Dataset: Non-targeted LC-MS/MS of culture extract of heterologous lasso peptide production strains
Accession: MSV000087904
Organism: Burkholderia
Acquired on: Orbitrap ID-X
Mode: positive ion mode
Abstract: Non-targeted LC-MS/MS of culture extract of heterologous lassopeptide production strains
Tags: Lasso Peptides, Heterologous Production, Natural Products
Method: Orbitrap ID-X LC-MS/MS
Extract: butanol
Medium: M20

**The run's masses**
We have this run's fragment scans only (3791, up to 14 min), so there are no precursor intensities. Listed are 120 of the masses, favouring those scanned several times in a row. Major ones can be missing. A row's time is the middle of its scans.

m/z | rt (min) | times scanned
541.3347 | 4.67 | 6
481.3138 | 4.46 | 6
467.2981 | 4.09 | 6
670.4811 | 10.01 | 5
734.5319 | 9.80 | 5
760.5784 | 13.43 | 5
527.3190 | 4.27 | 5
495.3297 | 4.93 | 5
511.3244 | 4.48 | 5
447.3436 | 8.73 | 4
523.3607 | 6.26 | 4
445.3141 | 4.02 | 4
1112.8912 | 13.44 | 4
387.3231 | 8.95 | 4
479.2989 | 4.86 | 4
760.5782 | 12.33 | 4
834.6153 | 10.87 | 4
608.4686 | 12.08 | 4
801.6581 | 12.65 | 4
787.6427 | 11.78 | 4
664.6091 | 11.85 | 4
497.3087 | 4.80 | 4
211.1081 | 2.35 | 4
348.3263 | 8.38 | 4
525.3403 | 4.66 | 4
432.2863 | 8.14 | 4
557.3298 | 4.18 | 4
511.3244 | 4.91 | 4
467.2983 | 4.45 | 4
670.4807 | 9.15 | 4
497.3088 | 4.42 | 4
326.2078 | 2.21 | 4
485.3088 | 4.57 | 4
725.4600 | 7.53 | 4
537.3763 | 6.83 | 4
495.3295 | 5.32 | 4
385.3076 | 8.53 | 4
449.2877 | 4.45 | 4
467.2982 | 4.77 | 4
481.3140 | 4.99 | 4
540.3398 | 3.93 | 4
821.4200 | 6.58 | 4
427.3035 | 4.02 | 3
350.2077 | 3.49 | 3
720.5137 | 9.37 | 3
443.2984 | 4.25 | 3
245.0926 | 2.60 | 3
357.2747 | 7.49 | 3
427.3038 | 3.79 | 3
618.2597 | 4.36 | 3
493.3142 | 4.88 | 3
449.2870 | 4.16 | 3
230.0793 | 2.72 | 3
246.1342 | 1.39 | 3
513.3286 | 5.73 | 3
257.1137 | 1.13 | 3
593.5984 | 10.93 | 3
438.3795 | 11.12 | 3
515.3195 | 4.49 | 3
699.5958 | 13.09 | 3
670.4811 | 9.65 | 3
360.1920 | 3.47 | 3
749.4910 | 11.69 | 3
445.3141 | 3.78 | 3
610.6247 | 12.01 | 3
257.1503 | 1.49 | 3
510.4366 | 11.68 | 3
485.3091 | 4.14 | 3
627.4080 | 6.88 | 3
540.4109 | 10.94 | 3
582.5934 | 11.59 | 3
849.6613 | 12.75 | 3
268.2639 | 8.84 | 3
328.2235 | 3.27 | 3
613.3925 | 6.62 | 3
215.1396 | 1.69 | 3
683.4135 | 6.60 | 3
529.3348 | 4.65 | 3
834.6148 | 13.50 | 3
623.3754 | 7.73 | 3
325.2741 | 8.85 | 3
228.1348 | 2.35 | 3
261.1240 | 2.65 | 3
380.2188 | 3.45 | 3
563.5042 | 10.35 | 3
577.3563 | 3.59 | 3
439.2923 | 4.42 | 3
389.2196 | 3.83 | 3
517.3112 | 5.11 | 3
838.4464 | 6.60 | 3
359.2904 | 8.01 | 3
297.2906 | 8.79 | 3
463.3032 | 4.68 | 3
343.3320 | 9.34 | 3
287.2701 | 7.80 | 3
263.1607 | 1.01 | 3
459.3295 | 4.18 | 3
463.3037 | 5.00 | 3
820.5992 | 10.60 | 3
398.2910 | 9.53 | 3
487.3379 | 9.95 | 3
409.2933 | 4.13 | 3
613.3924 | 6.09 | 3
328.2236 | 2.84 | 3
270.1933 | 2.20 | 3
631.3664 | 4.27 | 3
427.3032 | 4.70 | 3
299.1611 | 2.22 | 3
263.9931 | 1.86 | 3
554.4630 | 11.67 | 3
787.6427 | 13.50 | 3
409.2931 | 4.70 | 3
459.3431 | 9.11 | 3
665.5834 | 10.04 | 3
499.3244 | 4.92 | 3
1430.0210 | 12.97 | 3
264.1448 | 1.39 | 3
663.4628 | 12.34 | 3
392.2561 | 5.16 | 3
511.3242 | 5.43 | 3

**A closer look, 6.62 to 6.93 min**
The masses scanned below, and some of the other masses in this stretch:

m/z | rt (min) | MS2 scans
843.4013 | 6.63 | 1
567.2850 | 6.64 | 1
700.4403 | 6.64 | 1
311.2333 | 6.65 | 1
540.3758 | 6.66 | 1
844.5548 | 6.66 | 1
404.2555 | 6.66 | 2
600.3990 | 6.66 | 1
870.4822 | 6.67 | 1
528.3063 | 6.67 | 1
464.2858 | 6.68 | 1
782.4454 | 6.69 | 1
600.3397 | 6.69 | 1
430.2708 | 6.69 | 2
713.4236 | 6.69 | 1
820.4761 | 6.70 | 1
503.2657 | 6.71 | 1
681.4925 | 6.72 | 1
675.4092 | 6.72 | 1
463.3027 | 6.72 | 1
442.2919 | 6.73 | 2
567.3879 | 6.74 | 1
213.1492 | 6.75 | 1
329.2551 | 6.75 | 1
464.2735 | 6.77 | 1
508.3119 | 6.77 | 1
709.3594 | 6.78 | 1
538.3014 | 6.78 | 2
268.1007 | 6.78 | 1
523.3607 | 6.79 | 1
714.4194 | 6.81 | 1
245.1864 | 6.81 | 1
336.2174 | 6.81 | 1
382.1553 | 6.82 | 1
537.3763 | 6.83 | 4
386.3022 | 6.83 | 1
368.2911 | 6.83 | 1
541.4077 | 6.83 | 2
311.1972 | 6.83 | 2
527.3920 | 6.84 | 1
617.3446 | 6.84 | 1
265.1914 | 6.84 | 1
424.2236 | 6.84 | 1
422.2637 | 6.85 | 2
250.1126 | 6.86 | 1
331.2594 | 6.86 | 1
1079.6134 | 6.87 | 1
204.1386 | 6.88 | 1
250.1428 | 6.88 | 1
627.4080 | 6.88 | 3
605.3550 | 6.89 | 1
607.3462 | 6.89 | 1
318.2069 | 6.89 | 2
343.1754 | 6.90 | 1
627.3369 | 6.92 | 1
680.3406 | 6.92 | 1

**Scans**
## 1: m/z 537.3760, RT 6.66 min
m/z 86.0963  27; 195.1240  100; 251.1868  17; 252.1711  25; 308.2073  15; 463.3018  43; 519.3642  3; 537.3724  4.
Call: By mass alone: 86.0963 C5H12N+. Often a marker: 86.0963 (leucine or isoleucine immonium); isomers are possible.

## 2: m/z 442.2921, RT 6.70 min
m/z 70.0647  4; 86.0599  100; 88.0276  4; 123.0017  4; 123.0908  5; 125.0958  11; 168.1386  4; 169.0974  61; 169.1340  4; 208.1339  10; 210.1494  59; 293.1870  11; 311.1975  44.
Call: Best ion formula, uncertain: C22H40N3O6+.
Peak formulas, by exact mass:
  m/z 70.0647 C4H8N+
  m/z 86.0599 C4H8NO+
  m/z 123.0908 C7H11N2+
  m/z 125.0958 C8H13O+
  m/z 168.1386 C10H18NO+
  m/z 169.0974 C8H13N2O2+
  m/z 208.1339 C12H18NO2+
  m/z 210.1494 C12H20NO2+
  m/z 293.1870 C16H25N2O3+
  m/z 311.1975 C16H27N2O4+

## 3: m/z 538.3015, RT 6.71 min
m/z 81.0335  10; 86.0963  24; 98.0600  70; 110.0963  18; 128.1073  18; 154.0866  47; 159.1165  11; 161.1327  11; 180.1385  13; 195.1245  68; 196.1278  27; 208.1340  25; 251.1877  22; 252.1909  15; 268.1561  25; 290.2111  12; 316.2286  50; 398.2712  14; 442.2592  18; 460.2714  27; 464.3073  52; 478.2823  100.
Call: Likely formula C28H43NO9 ([M+H]+, ion C28H44NO9+).
Possible structures for C28H43NO9 [M+H]+ (probability):
  6% CC(=O)OC(C)C=CC(=O)NC1CC(C)C(CC=C(C)C=CC2CC(O)(CO)CC(CC(=O)O)O2)OC1C (in silico)
  6% CCC(=O)OC(C)C=CC(=O)NC1CC(C)C(CC=C(C)C=CC2OC(C)(O)C(O)C3(CO3)C2O)OC1C
  4% CC(=O)OC(C)C=CC(=O)NC1CC(C)C(CC=C(C)C=CC2OC(CC(=O)O)CC(CO)C2O)OC1C
  84% not listed
Peak formulas, by exact mass:
  m/z 81.0335 C5H5O+
  m/z 86.0963 C5H12N+
  m/z 98.0600 C5H8NO+
  m/z 110.0963 C7H12N+
  m/z 128.1073 C7H14NO+
  m/z 154.0866 C8H12NO2+
  m/z 159.1165 C12H15+
  m/z 161.1327 C12H17+
  m/z 180.1385 C11H18NO+
  m/z 195.1245 C11H17NO2+•
  m/z 208.1340 C12H18NO2+
  m/z 251.1877 C15H25NO2+•
  m/z 290.2111 C18H28NO2+
  m/z 442.2592 C26H36NO5+
  m/z 460.2714 C26H38NO6+

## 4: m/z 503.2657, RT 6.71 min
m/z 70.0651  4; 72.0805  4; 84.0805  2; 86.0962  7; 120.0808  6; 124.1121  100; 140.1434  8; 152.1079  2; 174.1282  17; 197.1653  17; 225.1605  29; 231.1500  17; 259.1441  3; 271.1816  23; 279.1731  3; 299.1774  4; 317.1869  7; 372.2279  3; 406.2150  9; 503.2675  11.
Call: Best ion formula, uncertain: C29H35N4O4+.
Peak formulas, by exact mass:
  m/z 86.0962 C5H12N+
  m/z 120.0808 C8H10N+
  m/z 124.1121 C8H14N+
  m/z 140.1434 C9H18N+
  m/z 174.1282 C12H16N+
  m/z 197.1653 C11H21N2O+
  m/z 225.1605 C12H21N2O2+
  m/z 231.1500 C14H19N2O+
  m/z 271.1816 C17H23N2O+
  m/z 317.1869 C18H25N2O3+
  m/z 503.2675 C29H35N4O4+ precursor

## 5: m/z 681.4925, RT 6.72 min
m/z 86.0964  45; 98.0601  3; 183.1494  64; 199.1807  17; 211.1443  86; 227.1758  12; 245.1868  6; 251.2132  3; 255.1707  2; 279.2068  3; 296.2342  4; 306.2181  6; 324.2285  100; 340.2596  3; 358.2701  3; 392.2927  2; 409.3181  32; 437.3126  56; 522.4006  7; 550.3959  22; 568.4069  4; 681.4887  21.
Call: By mass alone: 86.0964 C5H12N+. Often a marker: 86.0964 (leucine or isoleucine immonium); isomers are possible.

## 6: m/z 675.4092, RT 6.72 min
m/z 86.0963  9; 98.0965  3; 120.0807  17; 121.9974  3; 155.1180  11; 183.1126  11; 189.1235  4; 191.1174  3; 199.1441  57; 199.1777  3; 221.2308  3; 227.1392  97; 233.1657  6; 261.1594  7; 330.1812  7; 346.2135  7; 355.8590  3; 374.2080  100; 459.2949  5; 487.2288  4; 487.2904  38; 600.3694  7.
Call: By mass alone: 155.1180 C8H15N2O+, 120.0807 C8H10N+, 86.0963 C5H12N+. Often a marker: 120.0807 (phenylalanine immonium); isomers are possible.

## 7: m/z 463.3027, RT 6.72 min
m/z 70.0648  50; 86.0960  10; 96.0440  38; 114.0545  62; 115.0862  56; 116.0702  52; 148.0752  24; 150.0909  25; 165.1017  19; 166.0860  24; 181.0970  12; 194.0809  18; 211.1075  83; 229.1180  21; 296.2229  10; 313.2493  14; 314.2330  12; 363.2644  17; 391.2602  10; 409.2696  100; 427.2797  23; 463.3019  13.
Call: Likely formula C22H42N2O8 ([M+H]+, ion C22H43N2O8+).
Peak formulas, by exact mass:
  m/z 70.0648 C4H8N+
  m/z 86.0960 C5H12N+
  m/z 96.0440 C5H6NO+
  m/z 114.0545 C5H8NO2+
  m/z 115.0862 C5H11N2O+
  m/z 116.0702 C5H10NO2+
  m/z 148.0752 C9H10NO+
  m/z 150.0909 C9H12NO+
  m/z 165.1017 C9H13N2O+
  m/z 166.0860 C9H12NO2+
  m/z 181.0970 C9H13N2O2+
  m/z 194.0809 C10H12NO3+
  m/z 211.1075 C10H15N2O3+
  m/z 229.1180 C10H17N2O4+
  m/z 296.2229 C17H30NO3+
  m/z 313.2493 C17H33N2O3+
  m/z 314.2330 C17H32NO4+
  m/z 363.2644 C21H35N2O3+
  m/z 391.2602 C22H35N2O4+
  m/z 409.2696 C22H37N2O5+
  m/z 427.2797 C22H39N2O6+
  m/z 463.3019 C22H43N2O8+ precursor

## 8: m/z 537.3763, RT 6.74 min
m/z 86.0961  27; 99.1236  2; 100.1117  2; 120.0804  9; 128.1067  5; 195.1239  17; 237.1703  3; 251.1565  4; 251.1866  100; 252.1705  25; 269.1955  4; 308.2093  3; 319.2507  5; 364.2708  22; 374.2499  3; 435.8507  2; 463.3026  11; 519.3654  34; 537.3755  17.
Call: Neutral losses: H2O to 519.3654. By mass alone: 120.0804 C8H10N+, 86.0961 C5H12N+. Often a marker: 86.0961 (leucine or isoleucine immonium); isomers are possible.

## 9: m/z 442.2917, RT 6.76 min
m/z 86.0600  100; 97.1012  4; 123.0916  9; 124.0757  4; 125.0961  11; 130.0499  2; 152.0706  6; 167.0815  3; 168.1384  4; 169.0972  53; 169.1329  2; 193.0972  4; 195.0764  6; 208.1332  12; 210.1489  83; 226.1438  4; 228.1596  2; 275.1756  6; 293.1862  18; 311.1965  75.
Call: Best ion formula, uncertain: C22H40N3O6+.
Peak formulas, by exact mass:
  m/z 86.0600 C4H8NO+
  m/z 97.1012 C7H13+
  m/z 123.0916 C7H11N2+
  m/z 125.0961 C8H13O+
  m/z 152.0706 C8H10NO2+
  m/z 169.0972 C8H13N2O2+
  m/z 195.0764 C9H11N2O3+
  m/z 208.1332 C12H18NO2+
  m/z 210.1489 C12H20NO2+
  m/z 226.1438 C12H20NO3+
  m/z 293.1862 C16H25N2O3+
  m/z 311.1965 C16H27N2O4+

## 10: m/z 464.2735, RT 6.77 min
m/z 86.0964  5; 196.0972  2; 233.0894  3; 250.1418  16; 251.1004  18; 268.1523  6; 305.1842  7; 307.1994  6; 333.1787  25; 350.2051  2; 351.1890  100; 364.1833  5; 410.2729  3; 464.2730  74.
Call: Likely formula C22H39N3O6 ([M+Na]+, ion C22H39N3NaO6+). Likely class: Carboxylic acids and derivatives.
Peak formulas, by exact mass:
  m/z 86.0964 C5H12N+
  m/z 250.1418 C12H21NNaO3+
  m/z 251.1004 C10H16N2NaO4+
  m/z 268.1523 C12H23NNaO4+
  m/z 305.1842 C15H26N2NaO3+
  m/z 307.1994 C15H28N2NaO3+
  m/z 333.1787 C16H26N2NaO4+
  m/z 351.1890 C16H28N2NaO5+
  m/z 364.1833 C16H27N3NaO5+
  m/z 464.2730 C22H39N3NaO6+ precursor

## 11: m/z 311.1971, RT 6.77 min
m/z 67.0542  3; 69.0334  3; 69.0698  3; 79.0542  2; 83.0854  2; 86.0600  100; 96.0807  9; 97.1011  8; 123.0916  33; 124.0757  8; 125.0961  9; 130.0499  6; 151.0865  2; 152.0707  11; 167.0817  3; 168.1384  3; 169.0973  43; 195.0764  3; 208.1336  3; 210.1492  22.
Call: Best ion formula, uncertain: C16H27N2O4+.
Peak formulas, by exact mass:
  m/z 86.0600 C4H8NO+
  m/z 96.0807 C6H10N+
  m/z 97.1011 C7H13+
  m/z 123.0916 C7H11N2+
  m/z 124.0757 C7H10NO+
  m/z 130.0499 C5H8NO3+
  m/z 152.0707 C8H10NO2+
  m/z 169.0973 C8H13N2O2+
  m/z 210.1492 C12H20NO2+

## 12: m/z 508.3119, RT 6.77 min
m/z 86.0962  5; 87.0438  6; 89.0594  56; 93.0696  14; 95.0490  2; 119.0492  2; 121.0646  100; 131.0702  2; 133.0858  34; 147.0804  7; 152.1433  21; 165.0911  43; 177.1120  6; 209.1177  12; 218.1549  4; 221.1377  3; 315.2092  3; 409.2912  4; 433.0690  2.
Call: Composition C24H46NO10+; not identified further.
Peak formulas, by exact mass:
  m/z 87.0438 C4H7O2+
  m/z 89.0594 C4H9O2+
  m/z 93.0696 C7H9+
  m/z 121.0646 C8H9O+
  m/z 133.0858 C6H13O3+
  m/z 147.0804 C10H11O+
  m/z 152.1433 C10H18N+
  m/z 165.0911 C10H13O2+
  m/z 177.1120 C8H17O4+
  m/z 209.1177 C12H17O3+
  m/z 218.1549 C14H20NO+

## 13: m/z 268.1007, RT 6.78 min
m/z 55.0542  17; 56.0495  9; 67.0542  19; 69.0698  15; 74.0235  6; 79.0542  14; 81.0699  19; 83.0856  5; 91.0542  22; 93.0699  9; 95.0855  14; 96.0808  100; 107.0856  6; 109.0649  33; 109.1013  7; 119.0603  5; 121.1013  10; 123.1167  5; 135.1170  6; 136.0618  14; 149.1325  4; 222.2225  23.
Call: Likely formula C13H17NO3S ([M+H]+, ion C13H18NO3S+).
Possible structures (probability):
  30% 5-cyanopentyl 4-methylbenzenesulfonate, Cc1ccc(S(=O)(=O)OCCCCCC#N)cc1 as [M+H]+
  7% (cyclohexylideneamino) 4-methylbenzenesulfonate, Cc1ccc(S(=O)(=O)ON=C2CCCCC2)cc1 as [M+H]+
  3% 6-[(4-methylphenyl)sulfonylamino]hexanoic acid, Cc1ccc(S(=O)(=O)NCCCCCC(=O)O)cc1 as [M+H-H2O]+
  60% not listed
Peak formulas, by exact mass:
  m/z 55.0542 C4H7+
  m/z 56.0495 C3H6N+
  m/z 67.0542 C5H7+
  m/z 69.0698 C5H9+
  m/z 74.0235 C2H4NO2+
  m/z 79.0542 C6H7+
  m/z 81.0699 C6H9+
  m/z 83.0856 C6H11+
  m/z 91.0542 C7H7+
  m/z 93.0699 C7H9+
  m/z 95.0855 C7H11+
  m/z 96.0808 C6H10N+
  m/z 107.0856 C8H11+
  m/z 109.0649 C7H9O+
  m/z 109.1013 C8H13+
  m/z 121.1013 C9H13+
  m/z 123.1167 C9H15+
  m/z 135.1170 C10H15+
  m/z 149.1325 C11H17+

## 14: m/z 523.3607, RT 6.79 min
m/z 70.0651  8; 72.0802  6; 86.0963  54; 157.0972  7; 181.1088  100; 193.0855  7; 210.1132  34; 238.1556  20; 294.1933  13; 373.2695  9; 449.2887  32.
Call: By mass alone: 157.0972 C7H13N2O2+, 86.0963 C5H12N+, 72.0802 C4H10N+, 70.0651 C4H8N+. Often a marker: 86.0963 (leucine or isoleucine immonium); isomers are possible. Formula candidates: C26H47N6O5+ 0.11.

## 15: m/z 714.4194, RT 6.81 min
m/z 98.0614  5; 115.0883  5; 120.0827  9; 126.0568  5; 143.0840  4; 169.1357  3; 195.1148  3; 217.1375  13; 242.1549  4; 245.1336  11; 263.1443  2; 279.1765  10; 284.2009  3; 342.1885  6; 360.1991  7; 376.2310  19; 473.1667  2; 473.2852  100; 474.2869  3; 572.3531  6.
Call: Likely formula C36H55N7O8 ([M+H]+, ion C36H56N7O8+). This scan alone may not settle the call.
Peak formulas, by exact mass:
  m/z 245.1336 C19H17+
  m/z 279.1765 C9H23N6O4+
  m/z 360.1991 C13H26N7O5+
  m/z 376.2310 C14H30N7O5+

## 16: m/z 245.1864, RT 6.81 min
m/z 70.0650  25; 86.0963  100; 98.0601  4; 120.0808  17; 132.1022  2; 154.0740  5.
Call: Likely formula C12H24N2O3 ([M+H]+, ion C12H25N2O3+). Likely class: Carboxylic acids and derivatives.
Possible structures for C12H24N2O3 [M+H]+ (probability):
  8% Isoleucylisoleucine, CCC(C)C(N)C(=O)NC(C(=O)O)C(C)CC
  6% H-Leu-Ile-OH, CCC(C)C(NC(=O)C(N)CC(C)C)C(=O)O
  5% Leucylleucine, CC(C)CC(N)C(=O)NC(CC(C)C)C(=O)O
  4% H-Ile-Leu-OH, CCC(C)C(N)C(=O)NC(CC(C)C)C(=O)O
  77% not listed
Peak formulas, by exact mass:
  m/z 70.0650 C4H8N+
  m/z 86.0963 C5H12N+
  m/z 98.0601 C5H8NO+
  m/z 120.0808 C8H10N+

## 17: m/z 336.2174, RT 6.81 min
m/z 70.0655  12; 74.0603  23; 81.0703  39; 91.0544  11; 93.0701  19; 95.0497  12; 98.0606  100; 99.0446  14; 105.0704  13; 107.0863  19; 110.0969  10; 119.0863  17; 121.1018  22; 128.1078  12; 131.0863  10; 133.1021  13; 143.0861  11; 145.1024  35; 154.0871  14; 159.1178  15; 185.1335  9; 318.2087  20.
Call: Likely formula C19H29NO4 ([M+H]+, ion C19H30NO4+).
Peak formulas, by exact mass:
  m/z 70.0655 C4H8N+
  m/z 74.0603 C3H8NO+
  m/z 81.0703 C6H9+
  m/z 91.0544 C7H7+
  m/z 93.0701 C7H9+
  m/z 95.0497 C6H7O+
  m/z 98.0606 C5H8NO+
  m/z 99.0446 C5H7O2+
  m/z 105.0704 C8H9+
  m/z 107.0863 C8H11+
  m/z 110.0969 C7H12N+
  m/z 119.0863 C9H11+
  m/z 121.1018 C9H13+
  m/z 128.1078 C7H14NO+
  m/z 131.0863 C10H11+
  m/z 133.1021 C10H13+
  m/z 143.0861 C11H11+
  m/z 154.0871 C8H12NO2+
  m/z 159.1178 C12H15+

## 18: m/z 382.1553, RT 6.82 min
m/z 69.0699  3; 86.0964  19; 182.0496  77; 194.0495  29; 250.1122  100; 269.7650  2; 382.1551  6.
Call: [M+H]+ of C16H23N5O4S, probably CSc1nc(NCC=C(C)C)c2ncn(C3OC(CO)C(O)C3O)c2n1. Likely class: Purine nucleosides.
Possible structures for C16H23N5O4S [M+H]+ (probability):
  77% CSc1nc(NCC=C(C)C)c2ncn(C3OC(CO)C(O)C3O)c2n1
  23% not listed
Peak formulas, by exact mass:
  m/z 86.0964 C5H12N+ (piece *NCC=C(C)C)
  m/z 182.0496 C6H8N5S+
  m/z 194.0495 C7H8N5S+
  m/z 250.1122 C11H16N5S+ (piece *n1cnc2c(NCC=C(C)C)nc(SC)nc21)
  m/z 382.1551 C16H24N5O4S+ precursor

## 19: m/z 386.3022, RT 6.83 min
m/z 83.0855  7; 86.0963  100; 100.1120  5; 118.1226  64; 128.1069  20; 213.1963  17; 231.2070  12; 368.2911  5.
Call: Likely formula C20H39N3O4 ([M+H]+, ion C20H40N3O4+).
Possible structures for C20H39N3O4 [M+H]+ (probability):
  8% CCCCC(CO)NC(=O)C(CC(C)C)NC(=O)C(CC(C)C)NC(C)=O
  3% CC(=O)NC(CC(C)C)C(=O)NC(CC(C)C)C(=O)NC(CO)CC(C)C (in silico)
  89% not listed
Peak formulas, by exact mass:
  m/z 83.0855 C6H11+
  m/z 86.0963 C5H12N+
  m/z 100.1120 C6H14N+
  m/z 118.1226 C6H16NO+
  m/z 128.1069 C7H14NO+
  m/z 213.1963 C12H25N2O+
  m/z 231.2070 C12H27N2O2+
  m/z 368.2911 C20H38N3O3+

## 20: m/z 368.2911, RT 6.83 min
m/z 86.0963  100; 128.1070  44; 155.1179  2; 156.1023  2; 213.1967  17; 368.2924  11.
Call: Elutes with scan 19, and the two masses fit one molecule, C20H39N3O4, as [M+H]+ there and [M+H-H2O]+ here. That would make the ion C20H38N3O3+.
Possible structures for C20H37N3O3 [M+H]+ (probability):
  12% CC(=O)NC(CC(C)C)C(=O)NC(CC(C)C)C(=O)NC1CCCCC1 (in silico)
  88% not listed
Peak formulas, by exact mass:
  m/z 86.0963 C5H12N+
  m/z 128.1070 C7H14NO+
  m/z 213.1967 C12H25N2O+
  m/z 368.2924 C20H38N3O3+ precursor

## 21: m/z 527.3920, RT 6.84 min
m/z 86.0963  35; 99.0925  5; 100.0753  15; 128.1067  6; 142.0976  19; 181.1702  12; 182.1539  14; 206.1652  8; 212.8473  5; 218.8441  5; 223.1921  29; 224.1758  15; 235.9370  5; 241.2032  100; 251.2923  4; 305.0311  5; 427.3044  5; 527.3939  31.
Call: By mass alone: 142.0976 C6H12N3O+, 86.0963 C5H12N+. Often a marker: 86.0963 (leucine or isoleucine immonium); isomers are possible. Formula candidates: C26H51N6O5+ 0.11.

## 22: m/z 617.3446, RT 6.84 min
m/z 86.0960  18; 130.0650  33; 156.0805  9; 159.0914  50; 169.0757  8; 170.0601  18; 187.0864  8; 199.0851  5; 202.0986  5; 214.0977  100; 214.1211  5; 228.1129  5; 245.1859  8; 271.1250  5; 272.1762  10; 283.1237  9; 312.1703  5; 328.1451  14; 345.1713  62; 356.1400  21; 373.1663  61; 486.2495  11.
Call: Likely formula C34H44N6O5 ([M+H]+, ion C34H45N6O5+). Likely class: Polypeptides.
Peak formulas, by exact mass:
  m/z 86.0960 C5H12N+
  m/z 130.0650 C9H8N+
  m/z 156.0805 C11H10N+
  m/z 159.0914 C10H11N2+
  m/z 169.0757 C11H9N2+
  m/z 170.0601 C11H8NO+
  m/z 187.0864 C11H11N2O+
  m/z 214.0977 C12H12N3O+
  m/z 228.1129 C13H14N3O+
  m/z 245.1859 C12H25N2O3+
  m/z 272.1762 C16H22N3O+
  m/z 283.1237 C20H15N2+
  m/z 312.1703 C18H22N3O2+
  m/z 328.1451 C21H18N3O+
  m/z 345.1713 C21H21N4O+
  m/z 356.1400 C22H18N3O2+
  m/z 373.1663 C22H21N4O2+
  m/z 486.2495 C28H32N5O3+

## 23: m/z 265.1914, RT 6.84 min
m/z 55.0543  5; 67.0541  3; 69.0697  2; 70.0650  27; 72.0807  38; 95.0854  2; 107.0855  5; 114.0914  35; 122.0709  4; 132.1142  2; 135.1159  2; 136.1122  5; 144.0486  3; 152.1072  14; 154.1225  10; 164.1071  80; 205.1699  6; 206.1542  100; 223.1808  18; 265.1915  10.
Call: Composition C15H25N2O2+; not identified further.
Peak formulas, by exact mass:
  m/z 55.0543 C4H7+
  m/z 70.0650 C4H8N+
  m/z 72.0807 C4H10N+
  m/z 107.0855 C8H11+
  m/z 114.0914 C6H12NO+
  m/z 136.1122 C9H14N+
  m/z 152.1072 C9H14NO+
  m/z 154.1225 C9H16NO+
  m/z 164.1071 C10H14NO+
  m/z 205.1699 C13H21N2+
  m/z 206.1542 C13H20NO+
  m/z 223.1808 C13H23N2O+
  m/z 265.1915 C15H25N2O2+ precursor

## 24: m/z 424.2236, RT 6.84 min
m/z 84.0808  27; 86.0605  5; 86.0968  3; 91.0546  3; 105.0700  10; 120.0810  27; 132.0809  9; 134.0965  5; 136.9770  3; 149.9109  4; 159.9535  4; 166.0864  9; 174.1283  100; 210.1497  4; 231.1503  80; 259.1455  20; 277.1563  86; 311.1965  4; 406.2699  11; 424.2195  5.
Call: Composition C24H30N3O4+; not identified further. Likely class: Carboxylic acids and derivatives.
Peak formulas, by exact mass:
  m/z 84.0808 C5H10N+
  m/z 86.0605 C4H8NO+
  m/z 105.0700 C8H9+
  m/z 120.0810 C8H10N+
  m/z 132.0809 C9H10N+
  m/z 134.0965 C9H12N+
  m/z 166.0864 C9H12NO2+
  m/z 174.1283 C12H16N+
  m/z 210.1497 C12H20NO2+
  m/z 277.1563 C18H19N3+•
  m/z 424.2195 C24H30N3O4+ precursor

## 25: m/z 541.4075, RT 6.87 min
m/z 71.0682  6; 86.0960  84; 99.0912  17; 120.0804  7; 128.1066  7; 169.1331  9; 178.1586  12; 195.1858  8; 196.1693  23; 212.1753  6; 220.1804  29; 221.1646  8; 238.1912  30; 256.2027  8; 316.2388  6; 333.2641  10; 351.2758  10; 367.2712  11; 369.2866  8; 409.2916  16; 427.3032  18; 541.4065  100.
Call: By mass alone: 120.0804 C8H10N+, 99.0912 C5H11N2+, 86.0960 C5H12N+. Often a marker: 86.0960 (leucine or isoleucine immonium); isomers are possible.

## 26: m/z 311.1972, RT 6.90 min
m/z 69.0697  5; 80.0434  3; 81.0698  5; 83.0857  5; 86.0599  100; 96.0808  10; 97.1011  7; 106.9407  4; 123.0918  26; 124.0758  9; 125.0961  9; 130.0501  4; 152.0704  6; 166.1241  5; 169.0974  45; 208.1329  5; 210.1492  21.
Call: Best ion formula, uncertain: C16H27N2O4+. Likely class: Carboxylic acids and derivatives.
Peak formulas, by exact mass:
  m/z 69.0697 C5H9+
  m/z 81.0698 C6H9+
  m/z 83.0857 C6H11+
  m/z 86.0599 C4H8NO+
  m/z 96.0808 C6H10N+
  m/z 97.1011 C7H13+
  m/z 123.0918 C7H11N2+
  m/z 124.0758 C7H10NO+
  m/z 125.0961 C8H13O+
  m/z 130.0501 C5H8NO3+
  m/z 152.0704 C8H10NO2+
  m/z 169.0974 C8H13N2O2+
  m/z 208.1329 C12H18NO2+
  m/z 210.1492 C12H20NO2+

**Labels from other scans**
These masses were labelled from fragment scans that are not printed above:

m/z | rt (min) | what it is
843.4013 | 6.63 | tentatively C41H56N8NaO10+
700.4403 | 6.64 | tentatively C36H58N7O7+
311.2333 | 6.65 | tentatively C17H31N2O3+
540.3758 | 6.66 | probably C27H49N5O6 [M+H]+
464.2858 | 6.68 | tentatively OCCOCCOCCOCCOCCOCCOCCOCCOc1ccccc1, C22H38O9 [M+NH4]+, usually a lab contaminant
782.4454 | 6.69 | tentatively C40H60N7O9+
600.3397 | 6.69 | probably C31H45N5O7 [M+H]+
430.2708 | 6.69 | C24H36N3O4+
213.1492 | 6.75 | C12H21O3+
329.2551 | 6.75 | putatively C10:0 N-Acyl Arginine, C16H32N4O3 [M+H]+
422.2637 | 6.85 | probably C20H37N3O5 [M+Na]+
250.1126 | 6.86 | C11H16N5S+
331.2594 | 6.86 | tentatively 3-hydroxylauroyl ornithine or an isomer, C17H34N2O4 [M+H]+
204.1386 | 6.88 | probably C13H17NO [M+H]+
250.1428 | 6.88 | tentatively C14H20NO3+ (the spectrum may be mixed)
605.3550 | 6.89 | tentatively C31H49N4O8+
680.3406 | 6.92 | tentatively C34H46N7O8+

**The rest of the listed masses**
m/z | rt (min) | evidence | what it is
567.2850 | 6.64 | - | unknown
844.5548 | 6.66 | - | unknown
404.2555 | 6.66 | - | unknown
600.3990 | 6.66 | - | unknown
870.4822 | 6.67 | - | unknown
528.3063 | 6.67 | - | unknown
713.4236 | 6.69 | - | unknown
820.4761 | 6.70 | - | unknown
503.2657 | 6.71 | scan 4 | tentatively C29H35N4O4+
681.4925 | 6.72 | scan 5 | unknown
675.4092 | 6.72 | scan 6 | unknown
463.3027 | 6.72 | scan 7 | probably C22H42N2O8 [M+H]+
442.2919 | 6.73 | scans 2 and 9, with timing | probably [M+H]+ of the molecule that gives 464.2735 (C22H39N3O6)
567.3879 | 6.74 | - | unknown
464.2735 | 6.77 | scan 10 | probably C22H39N3O6 [M+Na]+
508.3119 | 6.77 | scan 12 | C24H46NO10+
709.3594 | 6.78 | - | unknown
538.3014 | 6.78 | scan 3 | probably C28H43NO9 [M+H]+
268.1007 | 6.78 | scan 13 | probably C13H17NO3S [M+H]+
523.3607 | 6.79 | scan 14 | unknown
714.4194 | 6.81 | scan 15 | probably C36H55N7O8 [M+H]+
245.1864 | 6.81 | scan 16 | probably C12H24N2O3 [M+H]+
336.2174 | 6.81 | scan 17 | probably C19H29NO4 [M+H]+
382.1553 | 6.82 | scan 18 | likely CSc1nc(NCC=C(C)C)c2ncn(C3OC(CO)C(O)C3O)c2n1, C16H23N5O4S [M+H]+
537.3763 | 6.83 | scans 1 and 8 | unknown
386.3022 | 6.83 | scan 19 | probably C20H39N3O4 [M+H]+
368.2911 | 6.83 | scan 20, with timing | probably [M+H-H2O]+ of the molecule that gives 386.3022 (C20H39N3O4)
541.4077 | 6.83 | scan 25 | unknown
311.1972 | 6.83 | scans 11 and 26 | tentatively C16H27N2O4+
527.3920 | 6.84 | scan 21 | unknown
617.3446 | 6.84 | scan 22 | probably C34H44N6O5 [M+H]+
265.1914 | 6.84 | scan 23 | C15H25N2O2+
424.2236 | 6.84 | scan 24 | C24H30N3O4+
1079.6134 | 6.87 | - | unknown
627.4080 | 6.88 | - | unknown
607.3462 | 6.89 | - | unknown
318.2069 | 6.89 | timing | probably [M+H-H2O]+ of the molecule that gives 336.2174 (C19H29NO4)
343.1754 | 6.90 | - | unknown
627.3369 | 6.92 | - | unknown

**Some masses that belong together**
- At 6.77 min, 2 masses probably come from one molecule, C22H39N3O6: 464.2735 [M+Na]+ and 442.2919 [M+H]+.
- At 6.81 min, 2 masses probably come from one molecule, C19H29NO4: 336.2174 [M+H]+ and 318.2069 [M+H-H2O]+.
- At 6.83 min, 2 masses probably come from one molecule, C20H39N3O4: 386.3022 [M+H]+ and 368.2911 [M+H-H2O]+.